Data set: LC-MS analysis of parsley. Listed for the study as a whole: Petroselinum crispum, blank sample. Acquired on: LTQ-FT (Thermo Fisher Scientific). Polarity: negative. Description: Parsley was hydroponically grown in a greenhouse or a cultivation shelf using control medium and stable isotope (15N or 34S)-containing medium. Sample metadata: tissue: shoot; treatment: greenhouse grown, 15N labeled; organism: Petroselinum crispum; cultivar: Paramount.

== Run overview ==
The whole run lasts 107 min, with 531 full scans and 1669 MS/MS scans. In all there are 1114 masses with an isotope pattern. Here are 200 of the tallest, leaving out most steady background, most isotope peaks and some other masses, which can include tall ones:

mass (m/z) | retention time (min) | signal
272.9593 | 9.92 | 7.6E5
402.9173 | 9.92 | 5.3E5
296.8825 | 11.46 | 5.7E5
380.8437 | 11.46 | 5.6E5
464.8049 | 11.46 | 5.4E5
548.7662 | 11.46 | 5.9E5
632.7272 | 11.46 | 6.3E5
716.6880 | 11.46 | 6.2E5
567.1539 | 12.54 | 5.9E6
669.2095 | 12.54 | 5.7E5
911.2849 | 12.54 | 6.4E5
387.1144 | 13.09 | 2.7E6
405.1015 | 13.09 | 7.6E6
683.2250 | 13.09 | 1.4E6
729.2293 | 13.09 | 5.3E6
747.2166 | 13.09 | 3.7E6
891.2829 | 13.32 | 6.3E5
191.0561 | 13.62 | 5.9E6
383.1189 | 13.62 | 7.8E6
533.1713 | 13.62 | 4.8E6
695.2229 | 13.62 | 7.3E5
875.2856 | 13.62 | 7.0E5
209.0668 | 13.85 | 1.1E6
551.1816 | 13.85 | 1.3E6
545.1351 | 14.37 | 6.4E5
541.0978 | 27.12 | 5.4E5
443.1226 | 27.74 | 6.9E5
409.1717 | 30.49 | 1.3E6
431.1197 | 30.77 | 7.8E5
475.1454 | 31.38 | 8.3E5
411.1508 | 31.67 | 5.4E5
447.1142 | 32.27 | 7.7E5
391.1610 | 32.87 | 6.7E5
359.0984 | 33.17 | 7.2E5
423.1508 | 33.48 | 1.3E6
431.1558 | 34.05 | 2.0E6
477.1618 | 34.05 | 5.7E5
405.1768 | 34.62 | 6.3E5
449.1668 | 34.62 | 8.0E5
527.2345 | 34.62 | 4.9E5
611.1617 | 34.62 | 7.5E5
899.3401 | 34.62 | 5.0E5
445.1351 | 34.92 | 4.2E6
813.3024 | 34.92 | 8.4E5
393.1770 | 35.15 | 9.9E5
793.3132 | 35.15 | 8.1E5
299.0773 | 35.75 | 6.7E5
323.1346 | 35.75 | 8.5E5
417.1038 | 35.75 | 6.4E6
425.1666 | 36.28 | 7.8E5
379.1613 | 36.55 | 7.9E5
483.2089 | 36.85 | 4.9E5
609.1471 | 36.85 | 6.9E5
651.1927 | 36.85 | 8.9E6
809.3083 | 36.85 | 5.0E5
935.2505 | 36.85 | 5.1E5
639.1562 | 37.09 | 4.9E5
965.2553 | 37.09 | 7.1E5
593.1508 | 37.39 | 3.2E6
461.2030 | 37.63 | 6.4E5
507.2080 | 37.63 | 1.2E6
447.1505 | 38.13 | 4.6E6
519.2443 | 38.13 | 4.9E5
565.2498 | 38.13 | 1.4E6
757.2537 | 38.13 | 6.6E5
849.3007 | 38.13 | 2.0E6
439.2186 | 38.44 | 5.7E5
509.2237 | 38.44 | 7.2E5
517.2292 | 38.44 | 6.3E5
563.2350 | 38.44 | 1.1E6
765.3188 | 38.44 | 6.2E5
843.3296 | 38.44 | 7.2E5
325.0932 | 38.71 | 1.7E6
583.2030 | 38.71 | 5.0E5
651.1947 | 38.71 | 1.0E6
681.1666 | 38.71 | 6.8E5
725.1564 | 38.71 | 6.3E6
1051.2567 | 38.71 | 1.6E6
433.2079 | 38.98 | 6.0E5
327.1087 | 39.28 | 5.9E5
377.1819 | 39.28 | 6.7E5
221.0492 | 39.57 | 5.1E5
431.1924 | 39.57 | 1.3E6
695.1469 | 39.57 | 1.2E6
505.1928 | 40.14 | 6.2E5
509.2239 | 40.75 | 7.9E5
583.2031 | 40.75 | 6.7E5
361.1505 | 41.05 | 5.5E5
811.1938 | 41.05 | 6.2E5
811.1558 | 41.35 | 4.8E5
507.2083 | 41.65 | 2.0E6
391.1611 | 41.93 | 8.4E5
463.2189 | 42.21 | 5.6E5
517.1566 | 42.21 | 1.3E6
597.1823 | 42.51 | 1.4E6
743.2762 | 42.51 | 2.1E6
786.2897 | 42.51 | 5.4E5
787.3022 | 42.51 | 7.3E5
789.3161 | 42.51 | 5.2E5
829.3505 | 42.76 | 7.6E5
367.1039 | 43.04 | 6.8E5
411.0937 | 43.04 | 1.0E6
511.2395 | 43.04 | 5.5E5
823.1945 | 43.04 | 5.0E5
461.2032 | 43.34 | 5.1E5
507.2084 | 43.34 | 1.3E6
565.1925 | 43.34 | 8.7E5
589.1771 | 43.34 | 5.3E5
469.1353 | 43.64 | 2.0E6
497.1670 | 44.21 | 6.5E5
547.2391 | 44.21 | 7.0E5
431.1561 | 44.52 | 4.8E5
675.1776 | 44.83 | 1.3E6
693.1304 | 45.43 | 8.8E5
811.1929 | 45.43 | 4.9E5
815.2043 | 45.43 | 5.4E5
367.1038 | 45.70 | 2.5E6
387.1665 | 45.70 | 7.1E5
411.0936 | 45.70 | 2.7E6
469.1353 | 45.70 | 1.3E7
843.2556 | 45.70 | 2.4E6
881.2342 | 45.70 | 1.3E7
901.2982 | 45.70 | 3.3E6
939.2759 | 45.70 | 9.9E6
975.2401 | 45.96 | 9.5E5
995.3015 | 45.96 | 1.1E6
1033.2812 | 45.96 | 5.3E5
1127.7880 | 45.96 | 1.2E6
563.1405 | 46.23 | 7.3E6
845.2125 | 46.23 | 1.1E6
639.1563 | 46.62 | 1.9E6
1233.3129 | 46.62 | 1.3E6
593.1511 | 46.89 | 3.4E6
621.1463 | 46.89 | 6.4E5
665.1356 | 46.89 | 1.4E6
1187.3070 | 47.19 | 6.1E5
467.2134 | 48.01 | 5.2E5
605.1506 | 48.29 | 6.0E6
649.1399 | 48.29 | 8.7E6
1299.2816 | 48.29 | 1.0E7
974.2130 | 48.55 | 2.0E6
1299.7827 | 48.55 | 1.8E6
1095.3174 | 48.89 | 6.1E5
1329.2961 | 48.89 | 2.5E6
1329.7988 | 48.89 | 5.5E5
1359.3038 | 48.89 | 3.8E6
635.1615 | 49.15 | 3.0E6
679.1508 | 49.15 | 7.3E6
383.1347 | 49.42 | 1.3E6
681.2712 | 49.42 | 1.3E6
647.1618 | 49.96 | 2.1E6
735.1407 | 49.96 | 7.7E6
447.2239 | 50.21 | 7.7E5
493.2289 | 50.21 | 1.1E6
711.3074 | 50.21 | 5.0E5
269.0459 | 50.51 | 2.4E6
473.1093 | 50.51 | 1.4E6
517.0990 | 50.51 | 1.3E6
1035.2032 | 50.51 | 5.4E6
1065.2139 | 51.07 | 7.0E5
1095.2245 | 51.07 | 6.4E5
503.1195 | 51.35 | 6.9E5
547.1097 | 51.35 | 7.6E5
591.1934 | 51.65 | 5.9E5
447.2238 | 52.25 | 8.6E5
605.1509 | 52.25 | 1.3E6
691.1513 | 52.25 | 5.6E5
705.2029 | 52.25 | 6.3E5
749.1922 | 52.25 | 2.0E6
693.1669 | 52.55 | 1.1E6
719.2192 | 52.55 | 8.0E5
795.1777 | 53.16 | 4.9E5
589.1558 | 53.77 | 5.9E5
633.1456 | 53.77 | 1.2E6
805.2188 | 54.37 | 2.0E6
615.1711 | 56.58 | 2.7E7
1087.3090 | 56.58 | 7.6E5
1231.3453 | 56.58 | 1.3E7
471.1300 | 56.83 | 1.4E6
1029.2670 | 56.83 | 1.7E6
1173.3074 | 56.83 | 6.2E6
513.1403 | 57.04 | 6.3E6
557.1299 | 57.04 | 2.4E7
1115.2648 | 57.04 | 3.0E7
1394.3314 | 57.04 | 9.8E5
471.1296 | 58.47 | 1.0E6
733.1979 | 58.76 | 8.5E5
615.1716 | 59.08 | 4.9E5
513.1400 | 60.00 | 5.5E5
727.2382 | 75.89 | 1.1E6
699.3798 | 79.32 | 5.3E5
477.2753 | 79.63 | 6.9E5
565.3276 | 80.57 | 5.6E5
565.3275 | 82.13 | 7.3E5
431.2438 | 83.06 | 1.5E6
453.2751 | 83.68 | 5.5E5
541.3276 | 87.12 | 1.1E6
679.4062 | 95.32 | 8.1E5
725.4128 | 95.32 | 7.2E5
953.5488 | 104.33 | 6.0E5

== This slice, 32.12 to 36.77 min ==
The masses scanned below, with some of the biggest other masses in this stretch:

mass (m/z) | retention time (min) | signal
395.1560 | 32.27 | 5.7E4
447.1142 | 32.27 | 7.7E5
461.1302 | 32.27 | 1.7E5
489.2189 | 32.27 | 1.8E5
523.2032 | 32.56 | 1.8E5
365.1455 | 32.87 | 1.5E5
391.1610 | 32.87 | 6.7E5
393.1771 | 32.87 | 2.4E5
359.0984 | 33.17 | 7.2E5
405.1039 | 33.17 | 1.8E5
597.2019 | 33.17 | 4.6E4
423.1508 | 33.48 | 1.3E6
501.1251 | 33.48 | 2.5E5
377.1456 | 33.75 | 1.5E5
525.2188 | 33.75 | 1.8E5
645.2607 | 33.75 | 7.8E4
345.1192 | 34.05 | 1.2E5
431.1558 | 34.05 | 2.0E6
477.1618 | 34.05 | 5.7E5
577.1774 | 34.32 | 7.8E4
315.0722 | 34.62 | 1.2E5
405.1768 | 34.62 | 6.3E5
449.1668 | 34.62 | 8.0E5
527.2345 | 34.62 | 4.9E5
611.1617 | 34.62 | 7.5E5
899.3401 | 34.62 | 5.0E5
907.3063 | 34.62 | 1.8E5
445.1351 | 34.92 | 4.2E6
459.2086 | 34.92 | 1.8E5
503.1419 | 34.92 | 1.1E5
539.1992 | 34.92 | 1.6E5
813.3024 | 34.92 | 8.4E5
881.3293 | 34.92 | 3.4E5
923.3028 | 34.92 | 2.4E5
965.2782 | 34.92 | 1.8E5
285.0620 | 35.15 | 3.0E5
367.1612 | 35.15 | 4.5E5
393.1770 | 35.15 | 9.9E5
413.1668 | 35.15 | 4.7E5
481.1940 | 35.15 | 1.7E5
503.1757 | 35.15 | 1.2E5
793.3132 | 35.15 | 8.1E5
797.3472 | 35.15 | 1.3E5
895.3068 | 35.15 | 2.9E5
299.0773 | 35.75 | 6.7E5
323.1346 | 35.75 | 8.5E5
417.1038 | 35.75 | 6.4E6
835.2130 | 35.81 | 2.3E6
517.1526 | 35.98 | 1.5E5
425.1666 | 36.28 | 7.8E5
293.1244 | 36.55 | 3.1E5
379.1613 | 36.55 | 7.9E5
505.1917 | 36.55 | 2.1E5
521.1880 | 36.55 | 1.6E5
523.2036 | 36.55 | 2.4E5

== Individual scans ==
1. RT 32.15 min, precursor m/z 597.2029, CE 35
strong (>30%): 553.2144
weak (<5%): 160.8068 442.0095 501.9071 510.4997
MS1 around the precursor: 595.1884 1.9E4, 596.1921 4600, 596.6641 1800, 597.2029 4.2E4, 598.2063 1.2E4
Precursor loses CO2 to 553.2144. Candidate ion formulas, none certain: C24H37O17-, score 0.54.

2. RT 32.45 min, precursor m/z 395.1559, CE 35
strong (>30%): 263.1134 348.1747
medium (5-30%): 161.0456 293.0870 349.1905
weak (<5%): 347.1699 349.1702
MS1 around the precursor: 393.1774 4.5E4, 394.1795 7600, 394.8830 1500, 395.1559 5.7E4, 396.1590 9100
Tentative composition C16H27O11-.
Peak formulas, by exact mass: 161.0456 = C6H9O5-; 263.1134 = C11H19O7-; 293.0870 = C11H17O9-

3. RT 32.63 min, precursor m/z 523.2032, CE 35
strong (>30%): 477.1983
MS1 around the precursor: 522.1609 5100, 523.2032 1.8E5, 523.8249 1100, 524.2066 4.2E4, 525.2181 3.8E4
Composition C22H35O14-; not identified further.
Peak formulas, by exact mass: 477.1983 = C21H33O12- (CH2O2 lost)

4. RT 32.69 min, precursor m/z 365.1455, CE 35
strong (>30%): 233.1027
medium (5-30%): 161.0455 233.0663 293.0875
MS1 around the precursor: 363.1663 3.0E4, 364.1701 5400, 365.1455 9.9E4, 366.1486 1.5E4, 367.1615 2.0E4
C15H25O10-; most likely C15H26O10 as [M-H]-. No structure assigned.
Peak formulas, by exact mass: 161.0455 = C6H9O5-; 233.0663 = C9H13O7-; 233.1027 = C10H17O6-; 293.0875 = C11H17O9- (C4H8O lost)

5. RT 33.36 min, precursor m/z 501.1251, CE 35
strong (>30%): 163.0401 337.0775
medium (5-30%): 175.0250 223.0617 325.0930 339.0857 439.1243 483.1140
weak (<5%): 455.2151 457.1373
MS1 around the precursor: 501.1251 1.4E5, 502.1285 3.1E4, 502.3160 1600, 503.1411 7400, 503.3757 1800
Composition C21H25O14-; not identified further.
Peak formulas, by exact mass: 163.0401 = C9H7O3-; 175.0250 = C6H7O6-; 223.0617 = C11H11O5-; 325.0930 = C15H17O8-; 337.0775 = C12H17O11-; 439.1243 = C20H23O11- (CH2O3 lost); 483.1140 = C21H23O13- (H2O lost)

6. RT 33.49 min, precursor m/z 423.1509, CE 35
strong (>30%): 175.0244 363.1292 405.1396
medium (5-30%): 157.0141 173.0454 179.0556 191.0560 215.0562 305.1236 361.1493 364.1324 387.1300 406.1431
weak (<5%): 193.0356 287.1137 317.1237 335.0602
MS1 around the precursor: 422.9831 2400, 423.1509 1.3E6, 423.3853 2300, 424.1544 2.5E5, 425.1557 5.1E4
Composition C17H27O12-; not identified further.
Peak formulas, by exact mass: 157.0141 = C6H5O5-; 173.0454 = C7H9O5-; 175.0244 = C6H7O6-; 179.0556 = C6H11O6-; 191.0560 = C7H11O6-; 215.0562 = C9H11O6-; 305.1236 = C13H21O8-; 361.1493 = C16H25O9- (CH2O3 lost); 363.1292 = C15H23O10- (C2H4O2 lost); 387.1300 = C17H23O10- (2 H2O lost); 405.1396 = C17H25O11- (H2O lost)

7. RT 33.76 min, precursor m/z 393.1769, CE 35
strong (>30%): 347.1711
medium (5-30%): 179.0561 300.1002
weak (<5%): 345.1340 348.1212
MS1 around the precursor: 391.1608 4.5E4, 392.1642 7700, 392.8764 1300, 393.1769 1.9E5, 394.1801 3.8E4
Composition C17H29O10-; not identified further.
Peak formulas, by exact mass: 179.0561 = C6H11O6-; 347.1711 = C16H27O8- (CH2O2 lost)

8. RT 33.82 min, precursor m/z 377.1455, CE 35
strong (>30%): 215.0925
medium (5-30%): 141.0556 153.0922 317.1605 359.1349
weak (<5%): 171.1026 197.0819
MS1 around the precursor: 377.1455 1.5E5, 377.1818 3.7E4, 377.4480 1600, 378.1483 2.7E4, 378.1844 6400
C16H25O10-; most likely C16H26O10 as [M-H]-. No structure assigned.
Peak formulas, by exact mass: 141.0556 = C7H9O3-; 153.0922 = C9H13O2-; 171.1026 = C9H15O3-; 197.0819 = C10H13O4-; 215.0925 = C10H15O5-; 359.1349 = C16H23O9- (H2O lost)

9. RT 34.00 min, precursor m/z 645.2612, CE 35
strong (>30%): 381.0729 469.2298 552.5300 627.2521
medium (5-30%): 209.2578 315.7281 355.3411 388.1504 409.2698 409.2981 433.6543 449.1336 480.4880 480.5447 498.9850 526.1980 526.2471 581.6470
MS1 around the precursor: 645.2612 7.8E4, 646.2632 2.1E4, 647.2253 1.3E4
Precursor loses H2O to 627.2521, C6H8O6 to 469.2298.

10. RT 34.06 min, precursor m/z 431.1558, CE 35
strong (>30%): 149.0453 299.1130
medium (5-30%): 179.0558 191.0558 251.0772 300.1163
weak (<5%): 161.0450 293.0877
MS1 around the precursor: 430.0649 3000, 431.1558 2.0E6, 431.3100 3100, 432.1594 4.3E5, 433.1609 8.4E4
C19H27O11-; most likely C19H28O11 as [M-H]-. No structure assigned.
Peak formulas, by exact mass: 149.0453 = C5H9O5-; 179.0558 = C6H11O6-; 191.0558 = C7H11O6-; 251.0772 = C9H15O8-; 299.1130 = C14H19O7-

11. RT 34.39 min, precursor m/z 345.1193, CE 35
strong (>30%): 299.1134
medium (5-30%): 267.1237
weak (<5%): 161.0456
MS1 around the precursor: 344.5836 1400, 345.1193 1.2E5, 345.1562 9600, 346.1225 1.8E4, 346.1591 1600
Composition C15H21O9-; not identified further.
Peak formulas, by exact mass: 267.1237 = C14H19O5- (CH2O4 lost); 299.1134 = C14H19O7- (CH2O2 lost)

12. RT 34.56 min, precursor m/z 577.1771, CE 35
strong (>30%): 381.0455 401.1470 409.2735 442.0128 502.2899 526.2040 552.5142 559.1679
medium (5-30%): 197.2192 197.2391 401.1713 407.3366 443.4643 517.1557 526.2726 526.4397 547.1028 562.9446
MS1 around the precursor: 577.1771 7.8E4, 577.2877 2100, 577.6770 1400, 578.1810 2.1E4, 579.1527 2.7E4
Precursor loses H2O to 559.1679, C2H4O2 to 517.1557, C6H8O6 to 401.1470.

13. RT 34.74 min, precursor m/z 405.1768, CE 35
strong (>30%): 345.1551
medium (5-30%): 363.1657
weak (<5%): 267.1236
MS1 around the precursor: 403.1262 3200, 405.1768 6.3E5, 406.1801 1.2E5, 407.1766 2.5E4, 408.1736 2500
Composition C18H29O10-; not identified further.
Peak formulas, by exact mass: 267.1236 = C14H19O5-; 345.1551 = C16H25O8- (C2H4O2 lost); 363.1657 = C16H27O9- (C2H2O lost)

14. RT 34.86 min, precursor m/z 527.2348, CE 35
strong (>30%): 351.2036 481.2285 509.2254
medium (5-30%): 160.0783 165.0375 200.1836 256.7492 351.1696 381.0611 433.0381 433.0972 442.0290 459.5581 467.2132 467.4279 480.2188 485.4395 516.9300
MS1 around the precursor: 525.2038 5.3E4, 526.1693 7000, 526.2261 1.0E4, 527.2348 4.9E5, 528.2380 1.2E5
Composition C22H39O14-; not identified further.
Peak formulas, by exact mass: 351.2036 = C16H31O8-; 467.2132 = C20H35O12- (C2H4O2 lost); 481.2285 = C21H37O12- (CH2O2 lost); 509.2254 = C22H37O13- (H2O lost)

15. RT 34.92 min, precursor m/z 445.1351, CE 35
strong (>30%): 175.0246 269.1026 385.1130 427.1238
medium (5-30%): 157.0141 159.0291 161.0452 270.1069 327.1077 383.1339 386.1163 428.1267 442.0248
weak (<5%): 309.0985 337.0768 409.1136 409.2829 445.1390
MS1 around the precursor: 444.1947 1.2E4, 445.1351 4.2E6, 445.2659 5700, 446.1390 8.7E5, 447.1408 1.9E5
Composition C19H25O12-; not identified further. Likely class: Organooxygen compounds.
Peak formulas, by exact mass: 157.0141 = C6H5O5-; 159.0291 = C6H7O5-; 161.0452 = C6H9O5-; 175.0246 = C6H7O6-; 269.1026 = C13H17O6-; 309.0985 = C15H17O7-; 327.1077 = C15H19O8-; 383.1339 = C18H23O9- (CH2O3 lost); 385.1130 = C17H21O10- (C2H4O2 lost); 427.1238 = C19H23O11- (H2O lost); 445.1390 = C19H25O12- precursor

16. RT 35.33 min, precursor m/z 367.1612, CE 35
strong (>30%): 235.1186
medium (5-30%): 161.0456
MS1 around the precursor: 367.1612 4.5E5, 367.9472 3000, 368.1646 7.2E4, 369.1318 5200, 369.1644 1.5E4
Composition C15H27O10-; not identified further.
Peak formulas, by exact mass: 161.0456 = C6H9O5-; 235.1186 = C10H19O6-

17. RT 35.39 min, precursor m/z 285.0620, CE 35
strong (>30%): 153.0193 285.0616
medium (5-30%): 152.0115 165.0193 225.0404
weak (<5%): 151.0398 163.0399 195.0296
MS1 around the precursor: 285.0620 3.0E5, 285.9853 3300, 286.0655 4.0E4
C12H13O8-; most likely C12H14O8 as [M-H]-. No structure assigned.
Candidates for C12H14O8 [M-H]-, with the chance of each: O=C(O)c1cc(OC2OCC(O)C(O)C2O)ccc1O 0.13; none of these 0.87
Peak formulas, by exact mass: 152.0115 = C7H4O4-•; 153.0193 = C7H5O4-; 163.0399 = C9H7O3-; 165.0193 = C8H5O4-; 225.0404 = C10H9O6- (C2H4O2 lost); 285.0616 = C12H13O8- precursor

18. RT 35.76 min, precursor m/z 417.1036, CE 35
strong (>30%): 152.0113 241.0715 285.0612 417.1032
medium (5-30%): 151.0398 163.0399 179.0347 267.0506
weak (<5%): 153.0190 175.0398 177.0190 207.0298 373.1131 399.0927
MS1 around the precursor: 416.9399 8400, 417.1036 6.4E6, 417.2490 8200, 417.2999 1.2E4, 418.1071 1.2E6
C17H21O12-; most likely C17H22O12 as [M-H]-. No structure assigned. Likely class: Organooxygen compounds.
Peak formulas, by exact mass: 151.0398 = C8H7O3-; 152.0113 = C7H4O4-•; 153.0190 = C7H5O4-; 163.0399 = C9H7O3-; 177.0190 = C9H5O4-; 179.0347 = C9H7O4-; 207.0298 = C10H7O5-; 241.0715 = C11H13O6-; 267.0506 = C12H11O7-; 285.0612 = C12H13O8-; 373.1131 = C16H21O10- (CO2 lost); 399.0927 = C17H19O11- (H2O lost); 417.1032 = C17H21O12- precursor

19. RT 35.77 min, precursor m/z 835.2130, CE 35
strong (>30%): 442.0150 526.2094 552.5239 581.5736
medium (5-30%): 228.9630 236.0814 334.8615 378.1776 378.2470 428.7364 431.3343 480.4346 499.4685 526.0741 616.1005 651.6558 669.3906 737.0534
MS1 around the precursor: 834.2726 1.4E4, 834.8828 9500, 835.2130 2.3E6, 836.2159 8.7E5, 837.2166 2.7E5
Composition C34H43O24-; not identified further. Another ion of the same compound would help confirm this. Much of the strong signal is not assigned to this ion.

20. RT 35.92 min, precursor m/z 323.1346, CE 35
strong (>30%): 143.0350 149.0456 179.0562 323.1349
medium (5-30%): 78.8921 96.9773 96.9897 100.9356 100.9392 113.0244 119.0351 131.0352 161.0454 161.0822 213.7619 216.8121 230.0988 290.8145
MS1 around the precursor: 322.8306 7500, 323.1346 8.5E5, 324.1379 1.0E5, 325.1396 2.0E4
Composition C13H23O9-; not identified further.
Peak formulas, by exact mass: 113.0244 = C5H5O3-; 119.0351 = C4H7O4-; 131.0352 = C5H7O4-; 143.0350 = C6H7O4-; 149.0456 = C5H9O5-; 161.0454 = C6H9O5-; 161.0822 = C7H13O4-; 179.0562 = C6H11O6-; 323.1349 = C13H23O9- precursor

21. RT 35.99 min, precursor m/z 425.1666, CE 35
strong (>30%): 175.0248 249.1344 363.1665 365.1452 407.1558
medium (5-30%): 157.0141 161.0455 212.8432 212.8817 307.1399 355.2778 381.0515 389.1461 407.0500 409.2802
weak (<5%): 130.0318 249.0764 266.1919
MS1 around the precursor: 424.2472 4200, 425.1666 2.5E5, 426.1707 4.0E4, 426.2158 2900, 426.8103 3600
Composition C17H29O12-; not identified further.
Peak formulas, by exact mass: 157.0141 = C6H5O5-; 161.0455 = C6H9O5-; 175.0248 = C6H7O6-; 249.1344 = C11H21O6-; 307.1399 = C13H23O8-; 363.1665 = C16H27O9- (CH2O3 lost); 365.1452 = C15H25O10- (C2H4O2 lost); 389.1461 = C17H25O10- (2 H2O lost); 407.1558 = C17H27O11- (H2O lost)

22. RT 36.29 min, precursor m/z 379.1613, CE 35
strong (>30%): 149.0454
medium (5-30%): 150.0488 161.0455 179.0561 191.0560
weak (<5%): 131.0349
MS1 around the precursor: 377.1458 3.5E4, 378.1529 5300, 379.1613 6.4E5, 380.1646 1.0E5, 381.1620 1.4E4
C16H27O10-; most likely C16H28O10 as [M-H]-. No structure assigned. Likely class: Fatty Acyls.
Peak formulas, by exact mass: 131.0349 = C5H7O4-; 149.0454 = C5H9O5-; 161.0455 = C6H9O5-; 179.0561 = C6H11O6-; 191.0560 = C7H11O6-

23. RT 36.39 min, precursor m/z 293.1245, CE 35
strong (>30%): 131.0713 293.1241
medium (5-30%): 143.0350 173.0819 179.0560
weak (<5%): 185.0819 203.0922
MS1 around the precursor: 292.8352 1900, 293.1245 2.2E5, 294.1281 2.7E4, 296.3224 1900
C12H21O8-; most likely C12H22O8 as [M-H]-. No structure assigned.
Peak formulas, by exact mass: 131.0713 = C6H11O3-; 143.0350 = C6H7O4-; 173.0819 = C8H13O4-; 179.0560 = C6H11O6-; 293.1241 = C12H21O8- precursor

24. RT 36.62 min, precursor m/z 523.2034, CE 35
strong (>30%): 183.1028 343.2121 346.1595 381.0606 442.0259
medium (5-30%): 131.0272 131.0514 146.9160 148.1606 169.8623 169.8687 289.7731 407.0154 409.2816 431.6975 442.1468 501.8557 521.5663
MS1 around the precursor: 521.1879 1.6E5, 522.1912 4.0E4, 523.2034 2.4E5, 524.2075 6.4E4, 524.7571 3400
Tentative composition C22H35O14-. Much of the strong signal is not assigned to this ion.

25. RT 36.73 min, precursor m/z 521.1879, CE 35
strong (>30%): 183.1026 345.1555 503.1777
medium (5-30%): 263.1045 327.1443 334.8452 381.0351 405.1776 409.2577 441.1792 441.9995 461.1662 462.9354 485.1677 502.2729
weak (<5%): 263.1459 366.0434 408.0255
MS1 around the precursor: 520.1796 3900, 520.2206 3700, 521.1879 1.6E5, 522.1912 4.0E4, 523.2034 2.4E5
Composition C22H33O14-; not identified further.
Peak formulas, by exact mass: 183.1026 = C10H15O3-; 327.1443 = C16H23O7-; 345.1555 = C16H25O8-; 405.1776 = C18H29O10-; 461.1662 = C20H29O12- (C2H4O2 lost); 485.1677 = C22H29O12- (2 H2O lost); 503.1777 = C22H31O13- (H2O lost)

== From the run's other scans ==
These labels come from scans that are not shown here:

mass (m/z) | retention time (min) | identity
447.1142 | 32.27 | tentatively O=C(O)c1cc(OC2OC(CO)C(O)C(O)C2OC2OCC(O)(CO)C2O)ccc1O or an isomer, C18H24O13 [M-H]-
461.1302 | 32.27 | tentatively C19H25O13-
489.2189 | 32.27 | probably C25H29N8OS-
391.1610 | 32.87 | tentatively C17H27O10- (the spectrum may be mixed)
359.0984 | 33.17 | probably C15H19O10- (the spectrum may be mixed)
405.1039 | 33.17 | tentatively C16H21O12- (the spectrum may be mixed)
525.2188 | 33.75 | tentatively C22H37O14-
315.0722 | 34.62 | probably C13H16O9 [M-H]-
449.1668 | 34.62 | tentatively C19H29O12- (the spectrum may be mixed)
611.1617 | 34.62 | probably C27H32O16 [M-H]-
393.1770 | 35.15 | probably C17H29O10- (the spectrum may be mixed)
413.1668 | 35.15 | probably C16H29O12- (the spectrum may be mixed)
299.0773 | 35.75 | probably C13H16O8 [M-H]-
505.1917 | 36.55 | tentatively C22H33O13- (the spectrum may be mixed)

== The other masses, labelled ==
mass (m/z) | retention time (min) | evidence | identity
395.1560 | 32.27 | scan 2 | tentatively C16H27O11-
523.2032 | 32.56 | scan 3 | C22H35O14-
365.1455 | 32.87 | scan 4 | probably C15H26O10 [M-H]-
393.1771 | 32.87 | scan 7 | C17H29O10-
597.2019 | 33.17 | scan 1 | unknown
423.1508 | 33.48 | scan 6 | C17H27O12-
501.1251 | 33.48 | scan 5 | C21H25O14-
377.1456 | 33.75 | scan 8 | probably C16H26O10 [M-H]-
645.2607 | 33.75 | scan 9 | unknown
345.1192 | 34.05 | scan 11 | C15H21O9-
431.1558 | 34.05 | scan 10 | probably C19H28O11 [M-H]-
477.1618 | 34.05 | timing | probably [M+HCOO]- of the molecule that gives 431.1558 (C19H28O11)
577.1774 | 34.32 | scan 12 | unknown
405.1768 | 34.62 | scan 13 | C18H29O10-
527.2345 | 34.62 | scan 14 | C22H39O14-
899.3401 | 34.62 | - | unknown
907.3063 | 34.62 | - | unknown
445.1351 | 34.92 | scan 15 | C19H25O12-
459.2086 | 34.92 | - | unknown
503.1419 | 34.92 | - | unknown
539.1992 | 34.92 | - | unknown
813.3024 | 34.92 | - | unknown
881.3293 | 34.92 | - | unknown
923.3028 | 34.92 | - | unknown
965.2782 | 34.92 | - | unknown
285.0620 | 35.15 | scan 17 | probably C12H14O8 [M-H]-
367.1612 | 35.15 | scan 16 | C15H27O10-
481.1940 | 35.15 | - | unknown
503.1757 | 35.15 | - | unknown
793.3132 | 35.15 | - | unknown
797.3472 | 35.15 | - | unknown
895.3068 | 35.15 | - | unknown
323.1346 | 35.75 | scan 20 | C13H23O9-
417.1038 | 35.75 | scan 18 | probably C17H22O12 [M-H]-
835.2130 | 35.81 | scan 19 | probably C34H43O24- (the spectrum may be mixed)
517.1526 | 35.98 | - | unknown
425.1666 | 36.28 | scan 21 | C17H29O12-
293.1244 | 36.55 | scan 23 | probably C12H22O8 [M-H]-
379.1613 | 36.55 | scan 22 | probably C16H28O10 [M-H]-
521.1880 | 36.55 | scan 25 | C22H33O14-
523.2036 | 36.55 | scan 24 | tentatively C22H35O14- (the spectrum may be mixed)

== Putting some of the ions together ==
- At 34.05 min, 2 masses probably come from one molecule, C19H28O11: 431.1558 [M-H]- and 477.1618 [M+HCOO]-.